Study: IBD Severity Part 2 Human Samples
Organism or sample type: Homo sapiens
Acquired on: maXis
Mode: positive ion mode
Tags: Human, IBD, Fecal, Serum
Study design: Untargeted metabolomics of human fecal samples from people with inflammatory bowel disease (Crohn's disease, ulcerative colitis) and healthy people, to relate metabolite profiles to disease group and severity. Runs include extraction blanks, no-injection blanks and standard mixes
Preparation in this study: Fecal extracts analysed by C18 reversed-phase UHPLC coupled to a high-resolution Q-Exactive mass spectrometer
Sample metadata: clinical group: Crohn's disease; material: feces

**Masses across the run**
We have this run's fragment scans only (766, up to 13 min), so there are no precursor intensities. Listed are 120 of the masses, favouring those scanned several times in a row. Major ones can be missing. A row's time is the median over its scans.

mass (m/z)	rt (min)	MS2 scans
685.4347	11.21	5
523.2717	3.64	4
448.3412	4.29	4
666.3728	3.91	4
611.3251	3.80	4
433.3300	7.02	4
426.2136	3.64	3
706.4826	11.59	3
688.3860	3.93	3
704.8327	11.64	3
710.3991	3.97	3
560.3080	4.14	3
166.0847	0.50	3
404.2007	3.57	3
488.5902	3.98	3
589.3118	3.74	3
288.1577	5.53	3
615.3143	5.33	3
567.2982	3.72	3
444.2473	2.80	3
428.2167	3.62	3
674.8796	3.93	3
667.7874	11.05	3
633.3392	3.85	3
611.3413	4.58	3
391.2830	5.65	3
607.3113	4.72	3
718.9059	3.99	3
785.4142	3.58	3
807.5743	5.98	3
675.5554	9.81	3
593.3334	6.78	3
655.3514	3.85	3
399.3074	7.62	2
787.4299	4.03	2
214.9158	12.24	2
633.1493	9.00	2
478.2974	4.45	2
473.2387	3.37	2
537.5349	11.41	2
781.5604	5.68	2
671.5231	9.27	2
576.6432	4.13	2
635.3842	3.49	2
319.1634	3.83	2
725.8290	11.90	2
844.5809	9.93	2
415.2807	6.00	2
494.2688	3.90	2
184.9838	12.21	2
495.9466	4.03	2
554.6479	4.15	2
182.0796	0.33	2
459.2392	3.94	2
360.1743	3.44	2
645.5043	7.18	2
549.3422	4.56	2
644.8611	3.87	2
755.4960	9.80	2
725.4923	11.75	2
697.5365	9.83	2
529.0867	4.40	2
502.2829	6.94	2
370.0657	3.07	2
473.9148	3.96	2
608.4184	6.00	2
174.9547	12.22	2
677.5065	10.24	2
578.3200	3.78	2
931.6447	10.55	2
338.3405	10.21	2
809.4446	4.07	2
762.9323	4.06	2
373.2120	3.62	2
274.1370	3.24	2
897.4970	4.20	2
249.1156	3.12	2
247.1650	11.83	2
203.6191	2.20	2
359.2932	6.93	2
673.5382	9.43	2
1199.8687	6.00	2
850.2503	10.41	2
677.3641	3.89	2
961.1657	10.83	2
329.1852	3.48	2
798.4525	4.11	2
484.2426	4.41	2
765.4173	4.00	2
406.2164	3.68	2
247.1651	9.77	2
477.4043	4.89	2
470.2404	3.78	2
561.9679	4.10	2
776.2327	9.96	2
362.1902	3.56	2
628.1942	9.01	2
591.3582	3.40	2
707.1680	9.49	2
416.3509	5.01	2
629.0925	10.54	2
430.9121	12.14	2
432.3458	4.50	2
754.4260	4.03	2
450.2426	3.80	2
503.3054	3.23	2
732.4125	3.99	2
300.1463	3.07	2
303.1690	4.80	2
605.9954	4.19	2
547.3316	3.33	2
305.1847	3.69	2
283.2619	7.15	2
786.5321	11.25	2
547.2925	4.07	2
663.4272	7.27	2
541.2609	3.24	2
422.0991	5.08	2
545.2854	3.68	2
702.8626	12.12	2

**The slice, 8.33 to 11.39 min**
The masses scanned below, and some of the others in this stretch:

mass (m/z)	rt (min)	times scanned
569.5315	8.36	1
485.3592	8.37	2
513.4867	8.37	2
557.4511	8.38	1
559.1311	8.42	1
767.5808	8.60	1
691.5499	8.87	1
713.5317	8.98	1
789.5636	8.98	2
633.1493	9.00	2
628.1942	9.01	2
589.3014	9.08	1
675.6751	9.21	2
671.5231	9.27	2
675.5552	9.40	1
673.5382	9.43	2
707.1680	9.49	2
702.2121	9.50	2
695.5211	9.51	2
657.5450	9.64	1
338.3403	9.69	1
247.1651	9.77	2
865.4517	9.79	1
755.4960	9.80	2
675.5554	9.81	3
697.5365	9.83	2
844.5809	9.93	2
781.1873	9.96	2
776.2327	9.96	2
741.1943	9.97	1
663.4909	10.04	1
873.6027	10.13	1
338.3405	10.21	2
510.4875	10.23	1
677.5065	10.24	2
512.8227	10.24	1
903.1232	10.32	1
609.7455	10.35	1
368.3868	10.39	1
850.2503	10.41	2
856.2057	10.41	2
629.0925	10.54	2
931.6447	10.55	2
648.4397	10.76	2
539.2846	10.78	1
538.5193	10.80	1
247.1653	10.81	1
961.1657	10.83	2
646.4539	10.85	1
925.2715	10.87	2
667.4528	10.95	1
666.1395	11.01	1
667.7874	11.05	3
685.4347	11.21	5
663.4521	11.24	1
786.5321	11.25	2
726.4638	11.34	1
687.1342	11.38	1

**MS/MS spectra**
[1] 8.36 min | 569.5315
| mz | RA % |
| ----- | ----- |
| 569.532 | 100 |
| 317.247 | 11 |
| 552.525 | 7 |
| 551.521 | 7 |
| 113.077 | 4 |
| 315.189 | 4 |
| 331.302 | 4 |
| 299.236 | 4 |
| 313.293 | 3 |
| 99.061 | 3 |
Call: Losses from the precursor: H2O to 551.521. No confident formula. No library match.

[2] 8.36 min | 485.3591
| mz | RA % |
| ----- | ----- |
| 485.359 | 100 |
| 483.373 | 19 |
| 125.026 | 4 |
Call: Composition C29H50NaO4+; not identified further. This ion alone may not settle the call.

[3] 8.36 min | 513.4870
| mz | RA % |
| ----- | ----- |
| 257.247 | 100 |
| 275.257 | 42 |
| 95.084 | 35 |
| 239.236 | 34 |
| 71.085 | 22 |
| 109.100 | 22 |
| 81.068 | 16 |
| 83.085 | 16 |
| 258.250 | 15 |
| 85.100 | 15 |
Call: Composition C32H65O4+; not identified further.
Assigned peaks: 71.085 = C5H11+; 81.068 = C6H9+; 83.085 = C6H11+; 85.100 = C6H13+; 95.084 = C7H11+; 109.100 = C8H13+; 239.236 = C16H31O+; 257.247 = C16H33O2+; 275.257 = C16H35O3+

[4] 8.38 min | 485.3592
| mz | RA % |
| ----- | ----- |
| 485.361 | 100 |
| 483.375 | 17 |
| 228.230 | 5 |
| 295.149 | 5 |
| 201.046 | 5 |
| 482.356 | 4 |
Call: Ion formula probably C29H50NaO4+. This ion alone may not settle the call.

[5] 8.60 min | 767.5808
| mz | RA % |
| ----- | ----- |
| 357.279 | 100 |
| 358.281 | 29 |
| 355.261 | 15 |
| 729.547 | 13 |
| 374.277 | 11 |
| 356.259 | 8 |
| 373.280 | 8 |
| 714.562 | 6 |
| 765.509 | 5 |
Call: Ion C48H79O7+, likely [M+H]+ of C48H78O7; structure open. A better scan would help confirm this.
Assigned peaks: 355.261 = C24H35O2+; 357.279 = C24H37O2+
Chance of each structure for C48H78O7 [M+H]+: 10% CC(CCC(=O)OC1CCC2(C)C(C1)CC(O)C1C2CCC2(C)C(C(C)CCC(=O)O)CCC12)C1CCC2C3C(O)CC4CC(O)CCC4(C)C3CCC12C; 7% CC(CCC(=O)OC1CCC2(C)C(CCC3C2CC(O)C2(C)C(C(C)CCC(=O)O)CCC32)C1)C1CCC2C3CCC4CC(O)CCC4(C)C3CC(O)C12C; 3% CC(CCC(=O)O)C1CCC2C3C(O)CC4CC(OC(=O)CCC(C)C5CCC6C7CCC8CC(O)CCC8(C)C7CC(O)C56C)CCC4(C)C3CCC12C; 3% CC(CCC(=O)OC1CCC2(C)C(C1)CC(O)C1C2CCC2(C)C(C(C)CCC(=O)O)CCC12)C1CCC2C3CC(O)C4CC(O)CCC4(C)C3CCC12C; 3% CC(CCC(=O)OC1CC2CC(O)CCC2(C)C2CCC3(C)C(C(C)CCC(=O)O)CCC3C12)C1CCC2C3C(O)CC4CC(O)CCC4(C)C3CCC12C; 74% none of these

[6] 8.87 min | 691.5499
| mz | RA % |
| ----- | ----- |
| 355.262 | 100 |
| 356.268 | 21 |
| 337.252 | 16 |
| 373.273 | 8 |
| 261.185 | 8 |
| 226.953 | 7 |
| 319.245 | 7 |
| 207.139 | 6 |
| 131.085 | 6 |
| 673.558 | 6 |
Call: Ion C42H75O7+, likely [M+H]+ of C42H74O7; structure open.
Assigned peaks: 131.085 = C10H11+; 261.185 = C17H25O2+; 319.245 = C17H35O5+; 355.262 = C24H35O2+; 373.273 = C24H37O3+
Chance of each structure for C42H74O7 [M+H]+: 17% CCCCCCC(O)CCCCCCCCCCC(=O)OC1CCC2(C)C(C1)CC(O)C1C2CC(O)C2(C)C(C(C)CCC(=O)O)CCC12 (in silico); 4% CCCCCCC(CCCCCCCCCCC(=O)O)OC(=O)CCC(C)C1CCC2C3C(O)CC4CC(O)CCC4(C)C3CC(O)C12C (in silico); 79% none of these

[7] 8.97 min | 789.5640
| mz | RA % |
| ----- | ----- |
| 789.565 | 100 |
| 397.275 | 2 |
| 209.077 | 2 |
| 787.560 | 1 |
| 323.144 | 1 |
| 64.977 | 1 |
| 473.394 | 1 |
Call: Composition C48H78NaO7+; not identified further. This ion alone may not settle the call.

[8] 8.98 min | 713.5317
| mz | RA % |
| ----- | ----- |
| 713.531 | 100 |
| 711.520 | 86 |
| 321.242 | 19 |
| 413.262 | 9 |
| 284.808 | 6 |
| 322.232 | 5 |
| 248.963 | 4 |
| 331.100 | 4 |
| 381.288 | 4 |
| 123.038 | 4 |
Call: Ion formula probably C44H73O7+. This ion alone may not settle the call.

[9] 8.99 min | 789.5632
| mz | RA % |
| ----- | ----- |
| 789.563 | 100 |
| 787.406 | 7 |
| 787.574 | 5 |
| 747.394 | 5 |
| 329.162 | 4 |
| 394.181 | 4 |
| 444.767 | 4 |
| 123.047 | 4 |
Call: Composition C48H78NaO7+; not identified further. This ion alone may not settle the call.

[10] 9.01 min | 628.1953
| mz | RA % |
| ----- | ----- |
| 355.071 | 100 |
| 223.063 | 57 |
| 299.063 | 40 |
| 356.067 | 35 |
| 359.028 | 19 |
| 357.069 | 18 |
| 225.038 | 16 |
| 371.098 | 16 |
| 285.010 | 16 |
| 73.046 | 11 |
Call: Reads as siloxane background ion.

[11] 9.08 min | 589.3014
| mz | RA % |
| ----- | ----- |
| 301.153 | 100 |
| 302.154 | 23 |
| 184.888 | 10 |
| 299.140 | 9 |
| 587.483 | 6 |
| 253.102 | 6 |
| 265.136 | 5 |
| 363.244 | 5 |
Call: Ion C33H41N4O6+, likely [M+H]+ of C33H40N4O6; structure open.
Assigned peaks: 253.102 = C13H17O5+; 265.136 = C10H21N2O6+; 299.140 = C22H19O+
Chance of each structure for C33H40N4O6 [M+H]+: 25% CCC1=C(C)C(=Cc2[nH]c(Cc3[nH]c(C=C4NC(=O)C(CC)=C4C)c(C)c3CCC(=O)O)c(CCC(=O)O)c2C)NC1=O; 20% CCC1=C(C)C(=Cc2[nH]c(Cc3[nH]c(C=C4NC(=O)C(C)=C4CC)c(C)c3CCC(=O)O)c(CCC(=O)O)c2C)NC1=O; 6% CCC1=C(C)C(=O)N=C1Cc1[nH]c(Cc2[nH]c(CC3=NC(=O)C(C)=C3CC)c(C)c2CCC(=O)O)c(CCC(=O)O)c1C; 4% CCC1=C(C)C(=O)NC1=Cc1[nH]c(Cc2[nH]c(CC3=NC(=O)C(C)=C3CC)c(CCC(=O)O)c2C)c(C)c1CCC(=O)O; 45% none of these

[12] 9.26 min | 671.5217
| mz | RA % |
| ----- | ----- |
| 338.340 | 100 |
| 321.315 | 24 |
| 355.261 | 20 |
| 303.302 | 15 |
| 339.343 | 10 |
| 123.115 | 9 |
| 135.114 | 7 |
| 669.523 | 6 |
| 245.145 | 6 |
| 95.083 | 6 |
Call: No confident formula. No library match.

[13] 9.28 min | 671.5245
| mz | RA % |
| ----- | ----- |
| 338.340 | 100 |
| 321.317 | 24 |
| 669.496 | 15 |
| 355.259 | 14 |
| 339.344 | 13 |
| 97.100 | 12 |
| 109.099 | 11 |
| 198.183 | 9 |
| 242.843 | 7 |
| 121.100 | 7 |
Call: Small ions: 97.100 C7H13+. No confident formula. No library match.

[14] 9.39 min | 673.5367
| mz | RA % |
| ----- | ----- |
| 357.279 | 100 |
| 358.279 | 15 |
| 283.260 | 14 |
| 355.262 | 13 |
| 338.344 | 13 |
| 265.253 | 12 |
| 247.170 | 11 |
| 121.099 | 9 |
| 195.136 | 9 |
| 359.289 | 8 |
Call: Ion formula probably C42H73O6+.
Assigned peaks: 121.099 = C9H13+; 195.136 = C12H19O2+; 283.260 = C18H35O2+; 355.262 = C24H35O2+; 357.279 = C24H37O2+; 359.289 = C24H39O2+

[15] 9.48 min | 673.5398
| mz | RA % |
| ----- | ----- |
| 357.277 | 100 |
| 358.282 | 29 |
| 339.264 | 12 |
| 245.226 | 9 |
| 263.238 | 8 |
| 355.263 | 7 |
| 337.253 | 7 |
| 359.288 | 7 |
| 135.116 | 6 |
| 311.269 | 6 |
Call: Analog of *OC1CCC2(C)C(C1)CC(O)C1C2CC(O)C2(C)C(C(C)CCC(=O)O)CCC12 with * = one 18:2 acyl chain; mass difference +2.0157, +H2. Likely C42H72O6, observed as [M+H]+. The formula is firmer than the structure.
Assigned peaks: 245.226 = C18H29+; 337.253 = C17H37O6+; 339.264 = C24H35O+; 357.277 = C24H37O2+

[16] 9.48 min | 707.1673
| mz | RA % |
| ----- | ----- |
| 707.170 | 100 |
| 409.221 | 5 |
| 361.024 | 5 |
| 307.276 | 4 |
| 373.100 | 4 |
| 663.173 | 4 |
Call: Reads as siloxane background ion. A better scan would help confirm this.

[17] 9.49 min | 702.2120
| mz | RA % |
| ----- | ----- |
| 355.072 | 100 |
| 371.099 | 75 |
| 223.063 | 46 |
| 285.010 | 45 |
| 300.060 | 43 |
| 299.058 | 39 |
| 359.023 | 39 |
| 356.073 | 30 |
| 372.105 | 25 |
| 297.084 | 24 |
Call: Reads as siloxane background ion.

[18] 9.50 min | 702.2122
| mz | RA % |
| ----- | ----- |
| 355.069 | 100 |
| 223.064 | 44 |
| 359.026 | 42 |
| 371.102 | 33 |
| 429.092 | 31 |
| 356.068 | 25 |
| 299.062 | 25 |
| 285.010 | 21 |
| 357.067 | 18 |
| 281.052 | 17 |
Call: Tentative formulas, best first: C30H41NO16P+ 0.09. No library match.

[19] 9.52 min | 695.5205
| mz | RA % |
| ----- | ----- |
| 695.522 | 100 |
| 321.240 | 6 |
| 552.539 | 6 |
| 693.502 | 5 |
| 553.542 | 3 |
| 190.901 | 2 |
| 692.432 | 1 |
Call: Appears at about the same time as scan 15, and together they fit one molecule, C42H72O6, as [M+H]+ there and [M+Na]+ here. So this ion is probably C42H72NaO6+.

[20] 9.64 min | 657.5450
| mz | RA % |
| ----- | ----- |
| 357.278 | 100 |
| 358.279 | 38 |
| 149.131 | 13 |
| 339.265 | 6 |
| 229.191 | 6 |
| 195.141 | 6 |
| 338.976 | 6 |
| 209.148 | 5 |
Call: Ion formula probably C42H73O5+. This ion alone may not settle the call.
Assigned peaks: 149.131 = C11H17+; 229.191 = C17H25+; 339.265 = C24H35O+; 357.278 = C24H37O2+

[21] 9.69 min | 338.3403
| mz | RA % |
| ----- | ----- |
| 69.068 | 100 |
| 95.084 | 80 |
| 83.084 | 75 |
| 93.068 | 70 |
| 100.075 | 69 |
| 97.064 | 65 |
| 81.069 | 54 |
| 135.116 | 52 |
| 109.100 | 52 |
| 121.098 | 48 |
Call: Ion C22H44NO+, likely [M+H]+ of C22H43NO; structure open.
Assigned peaks: 69.068 = C5H9+; 81.069 = C6H9+; 83.084 = C6H11+; 93.068 = C7H9+; 95.084 = C7H11+; 97.064 = C6H9O+; 100.075 = C5H10NO+; 109.100 = C8H13+; 135.116 = C10H15+

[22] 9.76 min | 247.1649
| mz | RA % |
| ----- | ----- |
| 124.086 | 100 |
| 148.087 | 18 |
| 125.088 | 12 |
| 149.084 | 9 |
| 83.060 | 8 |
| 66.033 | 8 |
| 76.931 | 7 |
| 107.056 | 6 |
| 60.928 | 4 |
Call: Ion formula probably C12H19N6+.
Assigned peaks: 66.033 = C4H4N+ (C8H15N5 lost); 83.060 = C4H7N2+ (C8H12N4 lost); 124.086 = C6H10N3+ (C6H9N3 lost); 148.087 = C8H10N3+ (C4H9N3 lost)

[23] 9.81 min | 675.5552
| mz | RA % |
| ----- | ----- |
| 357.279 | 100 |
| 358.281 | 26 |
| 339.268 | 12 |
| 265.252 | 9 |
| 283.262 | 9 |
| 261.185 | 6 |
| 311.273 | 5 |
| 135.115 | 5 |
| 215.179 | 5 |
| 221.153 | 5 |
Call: Composition C42H75O6+; not identified further.
Assigned peaks: 135.115 = C10H15+; 215.179 = C16H23+; 221.153 = C14H21O2+; 261.185 = C17H25O2+; 265.252 = C18H33O+; 283.262 = C18H35O2+; 311.273 = C23H35+; 339.268 = C24H35O+; 357.279 = C24H37O2+

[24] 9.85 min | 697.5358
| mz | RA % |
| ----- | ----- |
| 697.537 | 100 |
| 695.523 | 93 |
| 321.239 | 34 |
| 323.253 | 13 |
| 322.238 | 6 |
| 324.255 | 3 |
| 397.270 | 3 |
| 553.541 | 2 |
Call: Ion formula probably C42H74NaO6+. This ion alone may not settle the call.

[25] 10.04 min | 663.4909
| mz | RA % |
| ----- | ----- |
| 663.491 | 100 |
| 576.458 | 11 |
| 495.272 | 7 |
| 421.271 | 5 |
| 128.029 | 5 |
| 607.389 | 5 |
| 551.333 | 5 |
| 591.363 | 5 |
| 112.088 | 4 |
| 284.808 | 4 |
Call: Composition C36H68N2NaO7+; not identified further. A better scan would help confirm this.

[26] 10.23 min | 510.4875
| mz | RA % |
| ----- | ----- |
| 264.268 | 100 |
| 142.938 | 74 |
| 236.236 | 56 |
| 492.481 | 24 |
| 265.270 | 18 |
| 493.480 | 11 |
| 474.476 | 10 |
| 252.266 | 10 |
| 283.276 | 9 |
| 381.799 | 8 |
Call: [M+H]+ of Cer 32:1;O2, C32H63NO3 (rule-based lipid annotation). Only the total of carbons and double bonds is known.
Assigned peaks: 236.236 = C16H30N+; 252.266 = C17H34N+; 264.268 = C18H34N+

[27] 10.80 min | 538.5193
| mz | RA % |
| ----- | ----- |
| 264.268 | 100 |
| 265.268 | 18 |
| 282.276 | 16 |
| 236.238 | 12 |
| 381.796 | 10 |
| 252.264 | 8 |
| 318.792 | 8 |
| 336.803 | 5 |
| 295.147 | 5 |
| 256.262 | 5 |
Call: Lipid: Cer 18:1;O2/16:0 (C34H67NO3, [M+H]+). Double-bond positions are not determined.
Assigned peaks: 252.264 = C17H34N+; 256.262 = C16H34NO+; 264.268 = C18H34N+; 282.276 = C18H36NO+

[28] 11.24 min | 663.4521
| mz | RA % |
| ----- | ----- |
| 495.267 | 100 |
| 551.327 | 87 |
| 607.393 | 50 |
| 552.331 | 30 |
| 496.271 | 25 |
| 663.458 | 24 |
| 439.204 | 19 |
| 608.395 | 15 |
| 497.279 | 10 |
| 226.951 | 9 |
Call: Neutral formula C42H63O4P ([M+H]+); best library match Tris(2,4-di-tert-butylphenyl)phosphate, SMILES CC(C)(C)c1ccc(OP(=O)(Oc2ccc(C(C)(C)C)cc2C(C)(C)C)Oc2ccc(C(C)(C)C)cc2C(C)(C)C)c(C(C)(C)C)c1.
Assigned peaks: 497.279 = C30H42O4P+ (C12H22 lost); 551.327 = C34H48O4P+ (C8H16 lost)

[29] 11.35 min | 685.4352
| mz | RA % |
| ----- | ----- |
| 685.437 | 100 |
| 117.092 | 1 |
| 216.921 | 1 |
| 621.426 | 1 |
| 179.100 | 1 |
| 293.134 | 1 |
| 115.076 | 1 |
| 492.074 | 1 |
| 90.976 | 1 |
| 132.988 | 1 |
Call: Comes out with scan 28, and the two masses fit one molecule, C42H63O4P, as [M+H]+ there and [M+Na]+ here. That would make the ion C42H63NaO4P+.

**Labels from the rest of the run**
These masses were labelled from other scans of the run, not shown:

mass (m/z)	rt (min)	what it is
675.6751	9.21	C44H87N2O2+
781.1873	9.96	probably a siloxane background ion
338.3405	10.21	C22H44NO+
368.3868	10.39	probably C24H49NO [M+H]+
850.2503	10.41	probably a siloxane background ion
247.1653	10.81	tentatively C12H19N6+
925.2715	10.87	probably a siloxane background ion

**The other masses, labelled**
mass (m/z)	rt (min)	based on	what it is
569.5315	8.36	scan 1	unknown
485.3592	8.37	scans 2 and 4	probably C29H50NaO4+
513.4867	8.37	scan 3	C32H65O4+
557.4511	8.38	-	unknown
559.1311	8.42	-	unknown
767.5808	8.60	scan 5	probably C48H78O7 [M+H]+
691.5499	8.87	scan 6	probably C42H74O7 [M+H]+
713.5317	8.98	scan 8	tentatively C44H73O7+
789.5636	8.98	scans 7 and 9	probably C48H78NaO7+
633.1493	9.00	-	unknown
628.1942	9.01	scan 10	probably a siloxane background ion
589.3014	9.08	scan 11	probably C33H40N4O6 [M+H]+
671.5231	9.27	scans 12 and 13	unknown
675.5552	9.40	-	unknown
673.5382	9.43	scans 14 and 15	probably C42H72O6 [M+H]+
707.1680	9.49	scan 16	probably a siloxane background ion
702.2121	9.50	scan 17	probably a siloxane background ion
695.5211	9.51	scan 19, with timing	probably [M+Na]+ of the molecule that gives 673.5382 (C42H72O6)
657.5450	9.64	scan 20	tentatively C42H73O5+
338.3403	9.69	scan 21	probably C22H43NO [M+H]+
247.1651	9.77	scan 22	tentatively C12H19N6+
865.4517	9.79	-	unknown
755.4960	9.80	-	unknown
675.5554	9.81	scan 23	C42H75O6+
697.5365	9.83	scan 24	tentatively C42H74NaO6+
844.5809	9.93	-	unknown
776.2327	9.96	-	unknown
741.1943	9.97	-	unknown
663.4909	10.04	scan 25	probably C36H68N2NaO7+
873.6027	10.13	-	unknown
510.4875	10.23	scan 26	Cer 32:1;O2, C32H63NO3 [M+H]+
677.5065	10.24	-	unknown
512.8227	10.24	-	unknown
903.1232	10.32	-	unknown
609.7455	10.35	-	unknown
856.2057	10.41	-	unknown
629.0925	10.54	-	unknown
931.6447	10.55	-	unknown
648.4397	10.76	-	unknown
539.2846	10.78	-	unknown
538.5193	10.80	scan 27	Cer 18:1;O2/16:0, C34H67NO3 [M+H]+
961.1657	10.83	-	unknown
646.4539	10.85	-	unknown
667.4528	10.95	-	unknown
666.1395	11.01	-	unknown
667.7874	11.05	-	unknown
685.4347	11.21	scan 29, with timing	probably [M+Na]+ of the molecule that gives 663.4521 (putatively Tris(2,4-di-tert-butylphenyl)phosphate), usually a lab contaminant
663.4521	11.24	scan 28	putatively Tris(2,4-di-tert-butylphenyl)phosphate, C42H63O4P [M+H]+, usually a lab contaminant
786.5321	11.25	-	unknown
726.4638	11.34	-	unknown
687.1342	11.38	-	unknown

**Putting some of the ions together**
- At 9.43 min, 2 masses probably come from one molecule, C42H72O6: 673.5382 [M+H]+ and 695.5211 [M+Na]+.
- At 11.24 min, 2 masses probably come from one molecule, putatively Tris(2,4-di-tert-butylphenyl)phosphate (C42H63O4P), usually a lab contaminant: 663.4521 [M+H]+ and 685.4347 [M+Na]+.